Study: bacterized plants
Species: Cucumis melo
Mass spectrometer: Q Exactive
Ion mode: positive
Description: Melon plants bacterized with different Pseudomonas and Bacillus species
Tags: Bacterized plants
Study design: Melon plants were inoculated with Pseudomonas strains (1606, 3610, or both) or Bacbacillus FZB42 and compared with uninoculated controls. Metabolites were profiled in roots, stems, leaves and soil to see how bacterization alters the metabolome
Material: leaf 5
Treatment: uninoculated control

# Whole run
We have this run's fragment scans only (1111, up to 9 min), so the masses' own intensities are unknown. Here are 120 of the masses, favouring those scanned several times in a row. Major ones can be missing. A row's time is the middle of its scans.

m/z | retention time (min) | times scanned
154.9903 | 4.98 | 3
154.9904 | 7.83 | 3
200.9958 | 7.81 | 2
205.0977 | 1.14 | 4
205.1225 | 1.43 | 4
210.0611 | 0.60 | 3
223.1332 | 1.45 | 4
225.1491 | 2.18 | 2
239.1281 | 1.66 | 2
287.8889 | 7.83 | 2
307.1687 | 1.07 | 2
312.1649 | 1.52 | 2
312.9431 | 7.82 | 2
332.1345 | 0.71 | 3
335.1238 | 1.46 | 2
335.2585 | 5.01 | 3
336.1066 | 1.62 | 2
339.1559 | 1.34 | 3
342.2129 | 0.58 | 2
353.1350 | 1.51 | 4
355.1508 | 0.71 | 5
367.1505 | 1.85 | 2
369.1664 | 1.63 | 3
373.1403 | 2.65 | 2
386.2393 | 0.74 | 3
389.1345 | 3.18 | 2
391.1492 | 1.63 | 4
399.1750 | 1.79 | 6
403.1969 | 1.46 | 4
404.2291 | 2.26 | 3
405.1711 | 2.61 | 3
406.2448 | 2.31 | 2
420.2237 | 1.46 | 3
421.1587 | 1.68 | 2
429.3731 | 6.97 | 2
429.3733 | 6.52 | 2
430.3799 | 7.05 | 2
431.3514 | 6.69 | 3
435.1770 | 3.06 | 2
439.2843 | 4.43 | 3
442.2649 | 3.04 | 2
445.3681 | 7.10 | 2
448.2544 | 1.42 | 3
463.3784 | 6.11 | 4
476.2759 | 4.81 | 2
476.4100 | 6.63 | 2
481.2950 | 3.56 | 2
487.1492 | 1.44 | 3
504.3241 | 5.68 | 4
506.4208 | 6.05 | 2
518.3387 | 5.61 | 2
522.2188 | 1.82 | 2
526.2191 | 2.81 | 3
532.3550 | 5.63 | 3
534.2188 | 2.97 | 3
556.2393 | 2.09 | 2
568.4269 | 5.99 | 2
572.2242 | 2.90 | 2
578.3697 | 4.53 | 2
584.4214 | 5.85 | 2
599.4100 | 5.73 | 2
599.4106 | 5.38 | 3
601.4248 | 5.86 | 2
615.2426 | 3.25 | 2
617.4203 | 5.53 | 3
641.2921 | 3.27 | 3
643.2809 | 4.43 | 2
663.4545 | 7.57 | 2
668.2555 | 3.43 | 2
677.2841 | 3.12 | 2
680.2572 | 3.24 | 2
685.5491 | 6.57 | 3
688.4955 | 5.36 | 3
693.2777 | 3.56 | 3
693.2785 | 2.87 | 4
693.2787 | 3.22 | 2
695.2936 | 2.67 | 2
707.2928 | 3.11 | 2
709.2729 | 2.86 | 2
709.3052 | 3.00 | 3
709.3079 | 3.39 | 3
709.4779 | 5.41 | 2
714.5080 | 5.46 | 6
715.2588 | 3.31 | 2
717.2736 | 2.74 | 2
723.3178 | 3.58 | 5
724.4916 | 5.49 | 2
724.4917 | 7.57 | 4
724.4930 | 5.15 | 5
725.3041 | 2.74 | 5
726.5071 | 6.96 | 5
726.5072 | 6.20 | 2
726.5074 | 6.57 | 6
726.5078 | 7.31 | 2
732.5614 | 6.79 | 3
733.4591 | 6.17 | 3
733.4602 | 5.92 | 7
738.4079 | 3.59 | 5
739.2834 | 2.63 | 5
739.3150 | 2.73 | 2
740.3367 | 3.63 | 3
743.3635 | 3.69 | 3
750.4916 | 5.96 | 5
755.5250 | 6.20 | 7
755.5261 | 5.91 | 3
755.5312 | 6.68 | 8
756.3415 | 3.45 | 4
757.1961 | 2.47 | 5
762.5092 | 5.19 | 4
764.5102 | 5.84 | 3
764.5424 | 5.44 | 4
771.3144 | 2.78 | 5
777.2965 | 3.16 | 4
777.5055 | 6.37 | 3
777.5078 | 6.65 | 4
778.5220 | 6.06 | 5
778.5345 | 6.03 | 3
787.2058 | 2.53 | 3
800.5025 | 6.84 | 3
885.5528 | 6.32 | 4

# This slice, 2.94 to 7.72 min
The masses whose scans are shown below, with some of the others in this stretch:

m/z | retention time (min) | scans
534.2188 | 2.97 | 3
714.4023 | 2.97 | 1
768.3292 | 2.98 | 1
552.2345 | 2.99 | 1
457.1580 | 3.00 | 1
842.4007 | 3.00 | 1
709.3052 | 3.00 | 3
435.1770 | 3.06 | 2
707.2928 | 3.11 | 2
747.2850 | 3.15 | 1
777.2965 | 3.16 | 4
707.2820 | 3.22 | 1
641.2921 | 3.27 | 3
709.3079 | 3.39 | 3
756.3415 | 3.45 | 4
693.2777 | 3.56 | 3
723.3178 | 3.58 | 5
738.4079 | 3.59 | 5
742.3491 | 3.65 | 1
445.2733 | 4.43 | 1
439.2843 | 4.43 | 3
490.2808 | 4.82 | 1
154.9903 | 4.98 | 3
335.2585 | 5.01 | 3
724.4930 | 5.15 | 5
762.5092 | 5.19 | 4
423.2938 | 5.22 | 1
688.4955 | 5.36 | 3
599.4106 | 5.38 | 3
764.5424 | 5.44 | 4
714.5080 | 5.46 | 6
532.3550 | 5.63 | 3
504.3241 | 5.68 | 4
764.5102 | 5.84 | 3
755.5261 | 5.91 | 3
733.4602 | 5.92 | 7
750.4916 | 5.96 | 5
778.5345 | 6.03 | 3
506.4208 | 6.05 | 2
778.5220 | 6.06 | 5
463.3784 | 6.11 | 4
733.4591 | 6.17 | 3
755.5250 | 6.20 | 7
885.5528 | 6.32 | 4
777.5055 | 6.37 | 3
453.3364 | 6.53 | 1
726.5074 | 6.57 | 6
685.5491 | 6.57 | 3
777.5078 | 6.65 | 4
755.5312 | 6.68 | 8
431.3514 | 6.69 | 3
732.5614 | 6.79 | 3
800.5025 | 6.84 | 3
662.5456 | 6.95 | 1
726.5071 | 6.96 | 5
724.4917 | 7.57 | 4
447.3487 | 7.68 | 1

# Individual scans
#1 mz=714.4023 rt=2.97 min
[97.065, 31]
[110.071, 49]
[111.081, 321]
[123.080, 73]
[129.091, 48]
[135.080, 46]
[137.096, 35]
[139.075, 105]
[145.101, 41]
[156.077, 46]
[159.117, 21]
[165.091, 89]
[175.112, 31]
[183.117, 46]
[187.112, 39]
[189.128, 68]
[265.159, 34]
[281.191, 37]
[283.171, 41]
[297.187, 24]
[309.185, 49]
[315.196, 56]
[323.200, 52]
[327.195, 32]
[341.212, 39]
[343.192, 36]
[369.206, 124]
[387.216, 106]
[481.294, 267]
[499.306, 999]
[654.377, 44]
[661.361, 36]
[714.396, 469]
Fragments with one fitting formula: 123.080 C8H11O+, 111.081 C7H11O+.

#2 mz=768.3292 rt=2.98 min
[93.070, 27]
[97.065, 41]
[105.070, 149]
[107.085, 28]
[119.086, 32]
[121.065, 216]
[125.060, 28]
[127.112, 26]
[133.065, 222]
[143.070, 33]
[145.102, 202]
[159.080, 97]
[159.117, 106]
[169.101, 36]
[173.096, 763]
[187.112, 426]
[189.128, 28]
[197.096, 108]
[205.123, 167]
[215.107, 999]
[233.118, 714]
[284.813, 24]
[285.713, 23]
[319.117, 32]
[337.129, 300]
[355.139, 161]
Fragments with one fitting formula: 159.117 C12H15+, 145.102 C11H13+, 121.065 C8H9O+, 105.070 C8H9+.

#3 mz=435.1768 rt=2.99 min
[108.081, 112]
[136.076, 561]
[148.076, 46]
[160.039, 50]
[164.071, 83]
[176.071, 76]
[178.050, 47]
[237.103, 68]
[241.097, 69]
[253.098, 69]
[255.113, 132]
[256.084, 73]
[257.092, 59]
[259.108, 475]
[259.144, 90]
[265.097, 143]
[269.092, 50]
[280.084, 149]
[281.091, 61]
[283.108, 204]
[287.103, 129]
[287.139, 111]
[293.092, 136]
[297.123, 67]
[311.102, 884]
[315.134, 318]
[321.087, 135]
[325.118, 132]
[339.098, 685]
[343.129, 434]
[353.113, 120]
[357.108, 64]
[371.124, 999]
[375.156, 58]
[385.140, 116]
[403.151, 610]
C21H27N2O8+; most likely C21H26N2O8 as [M+H]+. No structure assigned. (p = 0.81).
Fragment ions: 403.151 C20H23N2O7+ (CH4O lost); 385.140 C20H21N2O6+; 375.156 C19H23N2O6+ (C2H4O2 lost); 371.124 C19H19N2O6+; 357.108 C18H17N2O6+; 353.113 C19H17N2O5+; 343.129 C18H19N2O5+ (C3H8O3 lost); 339.098 C18H15N2O5+; 325.118 C18H17N2O4+; 321.087 C18H13N2O4+; 315.134 C17H19N2O4+; 297.123 C17H17N2O3+; 287.139 C16H19N2O3+; 287.103 C15H15N2O4+; 283.108 C16H15N2O3+; 269.092 C15H13N2O3+; 259.144 C15H19N2O2+; 259.108 C14H15N2O3+; 257.092 C14H13N2O3+; 255.113 C15H15N2O2+; 253.098 C15H13N2O2+; 241.097 C14H13N2O2+; 237.103 C15H13N2O+; 178.050 C9H8NO3+; 176.071 C10H10NO2+; 164.071 C9H10NO2+; 160.039 C9H6NO2+; 148.076 C9H10NO+; 136.076 C8H10NO+; 108.081 C7H10N+

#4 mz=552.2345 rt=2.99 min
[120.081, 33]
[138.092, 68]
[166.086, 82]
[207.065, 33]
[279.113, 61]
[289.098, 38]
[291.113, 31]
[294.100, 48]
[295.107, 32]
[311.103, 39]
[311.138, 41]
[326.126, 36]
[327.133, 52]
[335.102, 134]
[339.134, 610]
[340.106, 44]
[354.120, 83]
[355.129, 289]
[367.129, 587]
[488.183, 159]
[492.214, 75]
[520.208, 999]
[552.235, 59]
C29H34N3O8+; most likely C29H33N3O8 as [M+H]+. No structure assigned. (p = 0.76). Class: Tetrapyrroles and derivatives.
Fragment ions: 552.235 C29H34N3O8+ precursor; 520.208 C28H30N3O7+ (CH4O lost); 492.214 C27H30N3O6+ (C2H4O2 lost); 488.183 C27H26N3O6+; 367.129 C20H19N2O5+; 355.129 C19H19N2O5+; 339.134 C19H19N2O4+; 335.102 C19H15N2O4+; 327.133 C18H19N2O4+; 311.138 C18H19N2O3+; 279.113 C17H15N2O2+; 166.086 C9H12NO2+; 138.092 C8H12NO+

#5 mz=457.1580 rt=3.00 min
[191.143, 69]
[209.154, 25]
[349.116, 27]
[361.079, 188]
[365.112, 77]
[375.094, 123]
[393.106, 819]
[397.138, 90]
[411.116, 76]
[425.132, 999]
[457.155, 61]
Appears at about the same time as scan 3, and the two masses fit one molecule, C21H26N2O8, as [M+H]+ there and [M+Na]+ here. That would make the ion C21H26N2NaO8+.
Fragment ions: 457.155 C21H26N2NaO8+ precursor; 425.132 C20H22N2NaO7+ (CH4O lost); 411.116 C19H20N2NaO7+ (C2H6O lost); 397.138 C19H22N2NaO6+ (C2H4O2 lost); 365.112 C18H18N2NaO5+ (C3H8O3 lost); 191.143 C13H19O+

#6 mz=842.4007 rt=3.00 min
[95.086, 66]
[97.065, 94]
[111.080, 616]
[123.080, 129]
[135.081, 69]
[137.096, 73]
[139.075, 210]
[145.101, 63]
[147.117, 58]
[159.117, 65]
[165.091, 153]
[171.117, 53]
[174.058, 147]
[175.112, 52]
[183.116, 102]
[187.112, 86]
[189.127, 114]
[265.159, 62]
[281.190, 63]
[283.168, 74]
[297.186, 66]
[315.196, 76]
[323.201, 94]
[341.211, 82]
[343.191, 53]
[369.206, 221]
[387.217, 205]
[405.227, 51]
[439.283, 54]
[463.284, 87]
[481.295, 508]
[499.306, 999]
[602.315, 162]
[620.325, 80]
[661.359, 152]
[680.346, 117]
Best ion formula, uncertain: C41H64NO15S+. (p = 0.69).
Fragment ions: 680.346 C35H54NO10S+; 661.359 C36H53O11+; 620.325 C33H50NO8S+; 499.306 C30H43O6+; 481.295 C30H41O5+; 463.284 C30H39O4+; 439.283 C28H39O4+; 405.227 C23H33O6+; 387.217 C23H31O5+; 369.206 C23H29O4+; 343.191 C21H27O4+; 341.211 C22H29O3+; 323.201 C22H27O2+; 315.196 C20H27O3+; 297.186 C20H25O2+; 283.168 C19H23O2+; 281.190 C20H25O+; 265.159 C19H21O+; 189.127 C13H17O+; 187.112 C13H15O+; 183.116 C14H15+; 175.112 C12H15O+; 174.058 C7H12NO2S+; 171.117 C13H15+; 165.091 C10H13O2+; 159.117 C12H15+; 147.117 C11H15+; 145.101 C11H13+; 139.075 C8H11O2+; 137.096 C9H13O+; 135.081 C9H11O+; 123.080 C8H11O+; 111.080 C7H11O+; 97.065 C6H9O+; 95.086 C7H11+

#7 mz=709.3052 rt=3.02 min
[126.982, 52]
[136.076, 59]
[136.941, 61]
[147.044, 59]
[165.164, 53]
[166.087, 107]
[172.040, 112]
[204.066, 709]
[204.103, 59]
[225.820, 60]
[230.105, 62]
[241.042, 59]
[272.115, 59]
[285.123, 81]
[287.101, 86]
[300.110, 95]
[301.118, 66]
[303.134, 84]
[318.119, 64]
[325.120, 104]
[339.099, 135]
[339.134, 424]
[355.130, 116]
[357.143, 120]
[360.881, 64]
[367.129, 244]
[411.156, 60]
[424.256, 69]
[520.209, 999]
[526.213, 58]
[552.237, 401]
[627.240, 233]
Fragments with one fitting formula: 166.087 C9H12NO2+, 165.164 C12H21+, 136.076 C8H10NO+.

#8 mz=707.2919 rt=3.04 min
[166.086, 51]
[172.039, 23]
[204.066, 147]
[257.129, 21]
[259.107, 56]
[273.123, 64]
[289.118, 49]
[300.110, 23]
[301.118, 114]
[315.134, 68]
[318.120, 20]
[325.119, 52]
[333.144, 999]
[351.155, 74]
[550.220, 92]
C36H43N4O11+; most likely C36H42N4O11 as [M+H]+. No structure assigned. This scan alone may not settle the call. (p = 0.71).
Fragment ions: 550.220 C29H32N3O8+; 351.155 C17H23N2O6+; 333.144 C17H21N2O5+; 325.119 C18H17N2O4+; 315.134 C17H19N2O4+; 301.118 C16H17N2O4+; 289.118 C15H17N2O4+; 273.123 C15H17N2O3+; 259.107 C14H15N2O3+; 204.066 C11H10NO3+; 166.086 C9H12NO2+

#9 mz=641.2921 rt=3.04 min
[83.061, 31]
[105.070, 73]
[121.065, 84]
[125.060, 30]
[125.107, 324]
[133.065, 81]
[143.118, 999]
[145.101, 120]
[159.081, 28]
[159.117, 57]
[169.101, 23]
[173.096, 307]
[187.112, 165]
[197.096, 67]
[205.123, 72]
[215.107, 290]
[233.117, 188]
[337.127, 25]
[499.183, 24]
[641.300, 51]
Fragments with one fitting formula: 159.117 C12H15+, 145.101 C11H13+, 143.118 C7H15N2O+, 125.107 C7H13N2+, 121.065 C8H9O+, 105.070 C8H9+. Formula candidates: C30H45N2O13+, score 0.49.

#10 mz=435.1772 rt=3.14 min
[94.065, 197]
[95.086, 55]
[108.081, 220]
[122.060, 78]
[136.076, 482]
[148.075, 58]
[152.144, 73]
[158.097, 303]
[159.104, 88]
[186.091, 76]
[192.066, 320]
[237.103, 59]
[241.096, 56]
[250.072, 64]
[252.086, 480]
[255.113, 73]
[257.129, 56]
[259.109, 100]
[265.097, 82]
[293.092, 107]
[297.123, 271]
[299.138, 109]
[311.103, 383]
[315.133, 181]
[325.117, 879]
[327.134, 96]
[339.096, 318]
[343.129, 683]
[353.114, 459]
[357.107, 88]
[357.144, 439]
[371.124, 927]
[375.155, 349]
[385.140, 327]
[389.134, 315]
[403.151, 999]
Best ion formula, uncertain: C21H27N2O8+. (p = 0.51).
Fragment ions: 403.151 C20H23N2O7+ (CH4O lost); 389.134 C19H21N2O7+ (C2H6O lost); 385.140 C20H21N2O6+; 375.155 C19H23N2O6+ (C2H4O2 lost); 371.124 C19H19N2O6+; 357.144 C19H21N2O5+ (C2H6O3 lost); 357.107 C18H17N2O6+; 353.114 C19H17N2O5+; 343.129 C18H19N2O5+ (C3H8O3 lost); 339.096 C15H17NO8+•; 327.134 C18H19N2O4+; 325.117 C18H17N2O4+; 315.133 C17H19N2O4+; 299.138 C17H19N2O3+; 297.123 C17H17N2O3+; 259.109 C14H15N2O3+; 257.129 C15H17N2O2+; 255.113 C15H15N2O2+; 252.086 C12H14NO5+; 250.072 C12H12NO5+; 241.096 C14H13N2O2+; 237.103 C15H13N2O+; 192.066 C10H10NO3+; 186.091 C12H12NO+; 158.097 C11H12N+; 152.144 C10H18N+; 148.075 C9H10NO+; 136.076 C8H10NO+; 122.060 C7H8NO+; 108.081 C7H10N+; 95.086 C7H11+; 94.065 C6H8N+

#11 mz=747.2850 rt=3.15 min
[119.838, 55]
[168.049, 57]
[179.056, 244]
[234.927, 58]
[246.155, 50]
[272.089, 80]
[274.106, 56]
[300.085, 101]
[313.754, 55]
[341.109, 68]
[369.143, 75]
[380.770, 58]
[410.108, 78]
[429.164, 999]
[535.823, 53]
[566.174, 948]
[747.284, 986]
Best ion formula, uncertain: C37H47O16+. This ion alone may not settle the call.

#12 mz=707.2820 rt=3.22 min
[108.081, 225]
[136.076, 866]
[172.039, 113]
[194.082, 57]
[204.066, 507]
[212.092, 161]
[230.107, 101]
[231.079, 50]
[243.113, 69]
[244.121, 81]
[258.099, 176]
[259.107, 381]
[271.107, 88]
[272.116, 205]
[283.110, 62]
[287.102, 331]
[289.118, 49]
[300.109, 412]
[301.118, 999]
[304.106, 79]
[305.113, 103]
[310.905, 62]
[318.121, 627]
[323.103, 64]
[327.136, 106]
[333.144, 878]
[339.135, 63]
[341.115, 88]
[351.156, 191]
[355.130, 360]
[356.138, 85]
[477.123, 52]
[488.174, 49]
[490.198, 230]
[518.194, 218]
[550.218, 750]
Fragments with one fitting formula: 136.076 C8H10NO+, 108.081 C7H10N+. Possible markers: 136.076 (tyrosine immonium).

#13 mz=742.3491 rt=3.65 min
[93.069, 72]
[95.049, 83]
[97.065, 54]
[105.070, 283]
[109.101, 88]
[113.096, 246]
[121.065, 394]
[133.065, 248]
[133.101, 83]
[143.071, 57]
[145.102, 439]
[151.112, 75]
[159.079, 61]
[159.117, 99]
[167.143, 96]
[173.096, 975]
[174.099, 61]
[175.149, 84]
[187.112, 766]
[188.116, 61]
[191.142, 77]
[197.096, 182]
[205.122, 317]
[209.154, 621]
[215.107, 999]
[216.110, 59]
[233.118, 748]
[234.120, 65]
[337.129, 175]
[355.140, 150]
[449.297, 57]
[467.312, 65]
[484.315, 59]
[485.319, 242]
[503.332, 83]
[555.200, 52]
Formula candidates: C32H56NO18+, score 0.84. Top candidate: [M+NH4]+ of C32H52O18. If C32H56NO18+: assigned product ions: 355.140 C17H23O8+, 337.129 C17H21O7+, 233.118 C14H17O3+, 215.107 C14H15O2+, 209.154 C13H21O2+, 205.122 C13H17O2+, 197.096 C14H13O+, 191.142 C13H19O+, 187.112 C13H15O+, 175.149 C13H19+, 173.096 C12H13O+, 167.143 C11H19O+, 159.117 C12H15+, 151.112 C10H15O+, 145.102 C11H13+, 143.071 C7H11O3+, 133.101 C10H13+, 133.065 C9H9O+, 121.065 C8H9O+, 113.096 C7H13O+, 109.101 C8H13+, 105.070 C8H9+, 97.065 C6H9O+, 95.049 C6H7O+, 93.069 C7H9+.

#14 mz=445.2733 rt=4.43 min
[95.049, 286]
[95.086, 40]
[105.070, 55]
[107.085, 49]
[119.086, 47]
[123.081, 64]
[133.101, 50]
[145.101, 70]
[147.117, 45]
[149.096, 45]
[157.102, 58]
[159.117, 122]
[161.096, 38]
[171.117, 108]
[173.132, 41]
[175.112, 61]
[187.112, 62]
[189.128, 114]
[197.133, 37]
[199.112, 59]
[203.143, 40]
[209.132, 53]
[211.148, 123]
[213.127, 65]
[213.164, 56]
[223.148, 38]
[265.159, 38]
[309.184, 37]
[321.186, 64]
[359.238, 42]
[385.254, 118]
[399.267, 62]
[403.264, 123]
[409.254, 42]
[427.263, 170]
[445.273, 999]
Best ion formula, uncertain: C30H37O3+. This ion alone may not settle the call. (p = 0.76).
Fragment ions: 445.273 C30H37O3+ precursor; 427.263 C30H35O2+ (H2O lost); 409.254 C30H33O+ (2 H2O lost); 403.264 C28H35O2+ (C2H2O lost); 399.267 C29H35O+ (CH2O2 lost); 385.254 C28H33O+ (C2H4O2 lost); 359.238 C26H31O+ (C4H6O2 lost); 321.186 C22H25O2+; 309.184 C21H25O2+; 265.159 C19H21O+; 223.148 C17H19+; 213.164 C16H21+; 213.127 C15H17O+; 211.148 C16H19+; 209.132 C16H17+; 203.143 C14H19O+; 199.112 C14H15O+; 197.133 C15H17+; 189.128 C13H17O+; 187.112 C13H15O+; 175.112 C12H15O+; 173.132 C13H17+; 171.117 C13H15+; 161.096 C11H13O+; 159.117 C12H15+; 157.102 C12H13+; 149.096 C10H13O+; 147.117 C11H15+; 145.101 C11H13+; 133.101 C10H13+; 123.081 C8H11O+; 119.086 C9H11+; 107.085 C8H11+; 105.070 C8H9+; 95.086 C7H11+; 95.049 C6H7O+

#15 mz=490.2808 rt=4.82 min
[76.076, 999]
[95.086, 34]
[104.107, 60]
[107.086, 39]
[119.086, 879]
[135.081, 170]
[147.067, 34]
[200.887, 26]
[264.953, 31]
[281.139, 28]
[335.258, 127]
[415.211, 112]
Formula candidates: C27H40NO7+, score 0.85. If C27H40NO7+: assigned product ions: 415.211 C24H31O6+, 335.258 C21H35O3+, 135.081 C9H11O+, 119.086 C9H11+.

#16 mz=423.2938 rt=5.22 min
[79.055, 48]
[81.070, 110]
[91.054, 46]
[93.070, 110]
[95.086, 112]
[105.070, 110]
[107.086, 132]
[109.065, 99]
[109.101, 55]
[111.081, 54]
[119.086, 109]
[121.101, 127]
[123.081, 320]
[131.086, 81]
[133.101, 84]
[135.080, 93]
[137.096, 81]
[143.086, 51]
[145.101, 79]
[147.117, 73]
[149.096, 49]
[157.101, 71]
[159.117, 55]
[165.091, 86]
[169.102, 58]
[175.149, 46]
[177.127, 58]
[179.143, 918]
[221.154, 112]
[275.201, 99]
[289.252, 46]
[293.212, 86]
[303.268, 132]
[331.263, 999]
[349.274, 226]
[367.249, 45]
Fragments with one fitting formula: 169.102 C13H13+, 165.091 C10H13O2+, 159.117 C12H15+, 157.101 C12H13+, 147.117 C11H15+, 145.101 C11H13+, 143.086 C11H11+, 137.096 C9H13O+, 135.080 C9H11O+, 133.101 C10H13+, 131.086 C10H11+, 123.081 C8H11O+, 121.101 C9H13+, 119.086 C9H11+, 111.081 C7H11O+, 109.101 C8H13+, 109.065 C7H9O+, 107.086 C8H11+, 105.070 C8H9+, 95.086 C7H11+, 93.070 C7H9+, 81.070 C6H9+. Formula candidates: C25H43O3S+, score 0.35.

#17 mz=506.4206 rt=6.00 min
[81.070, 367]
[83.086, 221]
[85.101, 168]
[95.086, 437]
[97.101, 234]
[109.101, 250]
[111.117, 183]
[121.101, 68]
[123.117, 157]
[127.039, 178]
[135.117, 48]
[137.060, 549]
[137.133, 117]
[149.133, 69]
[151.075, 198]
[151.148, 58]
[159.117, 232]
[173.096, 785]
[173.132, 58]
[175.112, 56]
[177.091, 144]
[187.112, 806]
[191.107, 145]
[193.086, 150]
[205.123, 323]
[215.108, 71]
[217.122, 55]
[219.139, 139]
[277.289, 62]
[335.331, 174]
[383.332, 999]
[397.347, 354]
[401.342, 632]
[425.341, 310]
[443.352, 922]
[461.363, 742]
Ion formula C31H56NO4+; adduct and structure open. (p = 0.93).
Fragment ions: 461.363 C29H49O4+ (C2H7N lost); 443.352 C29H47O3+; 425.341 C29H45O2+; 401.342 C27H45O2+; 397.347 C28H45O+; 335.331 C23H43O+; 277.289 C20H37+; 219.139 C14H19O2+; 217.122 C14H17O2+; 215.108 C14H15O2+; 205.123 C13H17O2+; 193.086 C11H13O3+; 191.107 C12H15O2+; 187.112 C13H15O+; 177.091 C11H13O2+; 175.112 C12H15O+; 173.132 C13H17+; 173.096 C12H13O+; 159.117 C12H15+; 151.148 C11H19+; 151.075 C9H11O2+; 149.133 C11H17+; 137.133 C10H17+; 137.060 C8H9O2+; 135.117 C10H15+; 127.039 C6H7O3+; 123.117 C9H15+; 121.101 C9H13+; 111.117 C8H15+; 109.101 C8H13+; 97.101 C7H13+; 95.086 C7H11+; 85.101 C6H13+; 83.086 C6H11+; 81.070 C6H9+

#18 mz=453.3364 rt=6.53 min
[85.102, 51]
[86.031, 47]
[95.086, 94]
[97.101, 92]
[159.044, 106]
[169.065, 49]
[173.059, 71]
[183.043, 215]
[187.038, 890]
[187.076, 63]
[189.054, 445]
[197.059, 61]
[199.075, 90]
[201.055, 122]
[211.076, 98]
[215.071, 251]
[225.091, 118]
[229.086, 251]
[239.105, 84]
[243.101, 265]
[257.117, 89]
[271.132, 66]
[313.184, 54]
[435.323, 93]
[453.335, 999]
[M+H]+ of C30H44O3; a weak lead is CC(=CCC1=C(O)c2ccccc2C(=O)C1=O)CCCC(C)CCCC(C)CCCC(C)C or something close to it. (p = 0.62). Class: Prenol lipids.
Fragment ions: 453.335 C30H45O3+ precursor; 271.132 C17H19O3+; 257.117 C16H17O3+; 243.101 C15H15O3+; 229.086 C14H13O3+; 225.091 C15H13O2+; 215.071 C13H11O3+; 211.076 C14H11O2+; 201.055 C12H9O3+; 199.075 C13H11O2+; 197.059 C13H9O2+; 189.054 C11H9O3+; 187.076 C12H11O2+; 187.038 C11H7O3+; 173.059 C11H9O2+; 169.065 C12H9O+; 159.044 C10H7O2+; 97.101 C7H13+; 95.086 C7H11+; 85.102 C6H13+

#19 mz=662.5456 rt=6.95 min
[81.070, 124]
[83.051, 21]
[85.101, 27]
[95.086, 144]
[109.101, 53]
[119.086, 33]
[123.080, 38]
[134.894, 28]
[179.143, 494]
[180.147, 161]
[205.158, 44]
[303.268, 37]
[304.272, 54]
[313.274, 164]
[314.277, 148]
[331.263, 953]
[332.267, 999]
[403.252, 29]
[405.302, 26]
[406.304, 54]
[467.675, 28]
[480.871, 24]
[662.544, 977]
Fragments with one fitting formula: 109.101 C8H13+, 95.086 C7H11+, 81.070 C6H9+.

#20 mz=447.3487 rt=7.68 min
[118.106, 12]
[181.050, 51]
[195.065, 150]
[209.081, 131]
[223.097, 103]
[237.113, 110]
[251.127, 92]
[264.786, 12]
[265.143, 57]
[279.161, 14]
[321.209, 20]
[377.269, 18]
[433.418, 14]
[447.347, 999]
Formula candidates: C28H47O4+, score 0.54. If C28H47O4+: fragment formulas: 377.269 C23H37O4+, 265.143 C15H21O4+, 251.127 C14H19O4+, 237.113 C13H17O4+, 223.097 C12H15O4+, 209.081 C11H13O4+, 195.065 C10H11O4+, 181.050 C9H9O4+.

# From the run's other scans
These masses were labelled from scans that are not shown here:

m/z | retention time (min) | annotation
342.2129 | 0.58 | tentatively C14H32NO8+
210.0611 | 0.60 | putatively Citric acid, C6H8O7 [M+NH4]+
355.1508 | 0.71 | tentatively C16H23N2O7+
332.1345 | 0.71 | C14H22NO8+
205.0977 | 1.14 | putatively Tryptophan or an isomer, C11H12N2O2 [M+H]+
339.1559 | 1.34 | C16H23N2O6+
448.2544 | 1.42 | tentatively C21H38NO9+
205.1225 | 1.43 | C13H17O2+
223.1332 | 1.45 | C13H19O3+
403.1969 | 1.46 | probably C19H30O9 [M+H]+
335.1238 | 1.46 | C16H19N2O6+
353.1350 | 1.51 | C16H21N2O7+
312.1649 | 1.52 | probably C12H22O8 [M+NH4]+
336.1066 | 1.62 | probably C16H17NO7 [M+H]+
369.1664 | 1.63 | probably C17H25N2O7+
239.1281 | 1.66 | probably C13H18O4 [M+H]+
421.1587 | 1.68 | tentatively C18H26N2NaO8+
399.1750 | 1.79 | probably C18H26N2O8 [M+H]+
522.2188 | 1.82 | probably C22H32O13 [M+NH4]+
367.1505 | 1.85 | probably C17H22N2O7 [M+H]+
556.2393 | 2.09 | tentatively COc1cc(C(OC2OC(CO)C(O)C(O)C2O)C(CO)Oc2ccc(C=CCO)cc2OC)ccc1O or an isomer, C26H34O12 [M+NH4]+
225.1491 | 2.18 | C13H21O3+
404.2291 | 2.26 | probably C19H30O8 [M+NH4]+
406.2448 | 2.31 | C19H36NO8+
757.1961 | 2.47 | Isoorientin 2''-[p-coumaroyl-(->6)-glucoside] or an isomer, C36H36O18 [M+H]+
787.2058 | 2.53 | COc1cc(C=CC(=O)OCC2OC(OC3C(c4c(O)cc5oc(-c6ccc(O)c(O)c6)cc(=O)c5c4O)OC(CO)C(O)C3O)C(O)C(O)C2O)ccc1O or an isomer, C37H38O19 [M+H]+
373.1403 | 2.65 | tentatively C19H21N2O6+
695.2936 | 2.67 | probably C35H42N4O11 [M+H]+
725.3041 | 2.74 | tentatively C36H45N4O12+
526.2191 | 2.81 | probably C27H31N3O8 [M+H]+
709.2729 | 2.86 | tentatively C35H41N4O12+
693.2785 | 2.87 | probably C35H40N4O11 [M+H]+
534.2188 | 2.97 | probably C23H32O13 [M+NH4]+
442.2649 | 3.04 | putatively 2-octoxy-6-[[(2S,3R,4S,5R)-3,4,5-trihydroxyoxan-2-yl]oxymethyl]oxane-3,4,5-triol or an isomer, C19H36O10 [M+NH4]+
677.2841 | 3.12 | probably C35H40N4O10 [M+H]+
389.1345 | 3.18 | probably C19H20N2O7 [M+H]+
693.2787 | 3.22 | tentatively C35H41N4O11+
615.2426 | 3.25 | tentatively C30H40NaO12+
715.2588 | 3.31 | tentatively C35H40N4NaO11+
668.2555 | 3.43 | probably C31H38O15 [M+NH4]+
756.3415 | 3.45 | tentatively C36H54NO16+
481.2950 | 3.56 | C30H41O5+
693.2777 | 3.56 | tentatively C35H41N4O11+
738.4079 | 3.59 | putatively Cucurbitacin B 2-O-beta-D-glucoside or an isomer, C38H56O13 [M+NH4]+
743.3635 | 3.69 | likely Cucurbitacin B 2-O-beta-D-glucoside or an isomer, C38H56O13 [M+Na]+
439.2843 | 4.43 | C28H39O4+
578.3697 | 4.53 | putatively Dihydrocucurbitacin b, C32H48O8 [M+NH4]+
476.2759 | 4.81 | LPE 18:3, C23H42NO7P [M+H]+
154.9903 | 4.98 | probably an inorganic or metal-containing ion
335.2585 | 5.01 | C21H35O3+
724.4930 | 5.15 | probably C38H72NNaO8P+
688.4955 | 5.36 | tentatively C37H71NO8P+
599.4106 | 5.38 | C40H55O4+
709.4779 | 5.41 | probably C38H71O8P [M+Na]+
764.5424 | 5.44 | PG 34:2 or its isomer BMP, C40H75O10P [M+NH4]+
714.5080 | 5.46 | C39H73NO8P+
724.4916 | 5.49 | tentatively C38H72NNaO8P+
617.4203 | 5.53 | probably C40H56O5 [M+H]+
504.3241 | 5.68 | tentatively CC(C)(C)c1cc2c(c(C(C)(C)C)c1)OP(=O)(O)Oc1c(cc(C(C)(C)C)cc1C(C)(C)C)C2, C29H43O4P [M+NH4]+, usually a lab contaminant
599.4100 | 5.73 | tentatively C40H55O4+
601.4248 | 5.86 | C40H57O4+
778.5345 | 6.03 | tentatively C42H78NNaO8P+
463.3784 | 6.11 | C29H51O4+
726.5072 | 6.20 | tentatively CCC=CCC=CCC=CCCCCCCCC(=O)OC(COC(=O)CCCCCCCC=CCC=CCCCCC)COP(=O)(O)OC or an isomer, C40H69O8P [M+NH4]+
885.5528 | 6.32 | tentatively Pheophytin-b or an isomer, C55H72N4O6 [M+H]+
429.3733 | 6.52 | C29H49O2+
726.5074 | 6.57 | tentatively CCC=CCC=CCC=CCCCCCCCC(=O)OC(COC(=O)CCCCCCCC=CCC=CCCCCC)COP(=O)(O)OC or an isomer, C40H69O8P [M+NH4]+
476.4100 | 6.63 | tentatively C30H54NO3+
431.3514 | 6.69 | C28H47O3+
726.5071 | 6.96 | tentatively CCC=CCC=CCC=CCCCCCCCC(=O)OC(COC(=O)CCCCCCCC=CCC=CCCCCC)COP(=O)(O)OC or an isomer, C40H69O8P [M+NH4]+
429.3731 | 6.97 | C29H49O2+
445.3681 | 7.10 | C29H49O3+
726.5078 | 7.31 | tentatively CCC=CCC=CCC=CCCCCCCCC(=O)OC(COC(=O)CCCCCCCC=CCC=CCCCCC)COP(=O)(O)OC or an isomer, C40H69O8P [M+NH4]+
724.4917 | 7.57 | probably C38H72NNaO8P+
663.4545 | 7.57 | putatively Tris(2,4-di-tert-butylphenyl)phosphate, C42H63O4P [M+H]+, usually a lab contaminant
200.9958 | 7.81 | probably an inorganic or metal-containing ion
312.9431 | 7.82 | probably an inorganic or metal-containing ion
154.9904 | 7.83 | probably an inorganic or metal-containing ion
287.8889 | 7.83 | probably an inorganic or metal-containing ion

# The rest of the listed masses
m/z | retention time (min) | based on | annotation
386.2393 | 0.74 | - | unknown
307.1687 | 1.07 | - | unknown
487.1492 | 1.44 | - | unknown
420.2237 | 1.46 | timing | probably [M+NH4]+ of the molecule that gives 403.1969 (C19H30O9)
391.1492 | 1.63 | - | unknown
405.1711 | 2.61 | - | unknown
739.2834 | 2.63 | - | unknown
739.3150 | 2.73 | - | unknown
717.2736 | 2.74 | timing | probably [M+Na]+ of the molecule that gives 695.2936 (C35H42N4O11)
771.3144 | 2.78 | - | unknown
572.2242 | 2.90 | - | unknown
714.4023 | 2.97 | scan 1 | unknown
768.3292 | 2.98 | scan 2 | unknown
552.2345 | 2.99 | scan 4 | probably C29H33N3O8 [M+H]+
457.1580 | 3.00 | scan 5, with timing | probably [M+Na]+ of the molecule that gives 435.1770 (C21H26N2O8)
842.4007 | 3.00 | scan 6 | tentatively C41H64NO15S+
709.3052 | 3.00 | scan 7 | unknown
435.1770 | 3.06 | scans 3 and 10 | probably C21H26N2O8 [M+H]+
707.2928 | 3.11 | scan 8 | probably C36H42N4O11 [M+H]+
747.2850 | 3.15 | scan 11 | tentatively C37H47O16+
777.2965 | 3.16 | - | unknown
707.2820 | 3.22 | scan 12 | unknown
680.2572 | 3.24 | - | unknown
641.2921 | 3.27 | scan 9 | unknown
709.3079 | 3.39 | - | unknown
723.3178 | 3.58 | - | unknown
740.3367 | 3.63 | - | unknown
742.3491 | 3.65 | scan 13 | unknown
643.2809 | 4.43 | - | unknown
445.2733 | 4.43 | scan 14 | tentatively C30H37O3+
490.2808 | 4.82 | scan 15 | unknown
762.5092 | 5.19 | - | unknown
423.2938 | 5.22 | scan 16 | unknown
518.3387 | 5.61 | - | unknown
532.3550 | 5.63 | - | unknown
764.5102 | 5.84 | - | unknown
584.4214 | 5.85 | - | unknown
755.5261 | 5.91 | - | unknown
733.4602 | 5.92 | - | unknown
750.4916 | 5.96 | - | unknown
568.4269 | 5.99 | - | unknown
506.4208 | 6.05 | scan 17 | C31H56NO4+
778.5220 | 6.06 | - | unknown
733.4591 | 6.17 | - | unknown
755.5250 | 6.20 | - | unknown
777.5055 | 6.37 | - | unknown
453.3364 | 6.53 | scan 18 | tentatively CC(=CCC1=C(O)c2ccccc2C(=O)C1=O)CCCC(C)CCCC(C)CCCC(C)C or an isomer, C30H44O3 [M+H]+
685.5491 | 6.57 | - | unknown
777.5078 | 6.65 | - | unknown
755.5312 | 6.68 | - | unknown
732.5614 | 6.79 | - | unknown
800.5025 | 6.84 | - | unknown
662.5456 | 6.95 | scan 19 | unknown
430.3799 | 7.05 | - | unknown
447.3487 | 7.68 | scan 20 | unknown

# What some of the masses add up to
- At 1.46 min, 2 masses probably come from one molecule, C19H30O9: 403.1969 [M+H]+ and 420.2237 [M+NH4]+.
- At 2.67 min, 2 masses probably come from one molecule, C35H42N4O11: 695.2936 [M+H]+ and 717.2736 [M+Na]+.
- At 3.06 min, 2 masses probably come from one molecule, C21H26N2O8: 435.1770 [M+H]+ and 457.1580 [M+Na]+.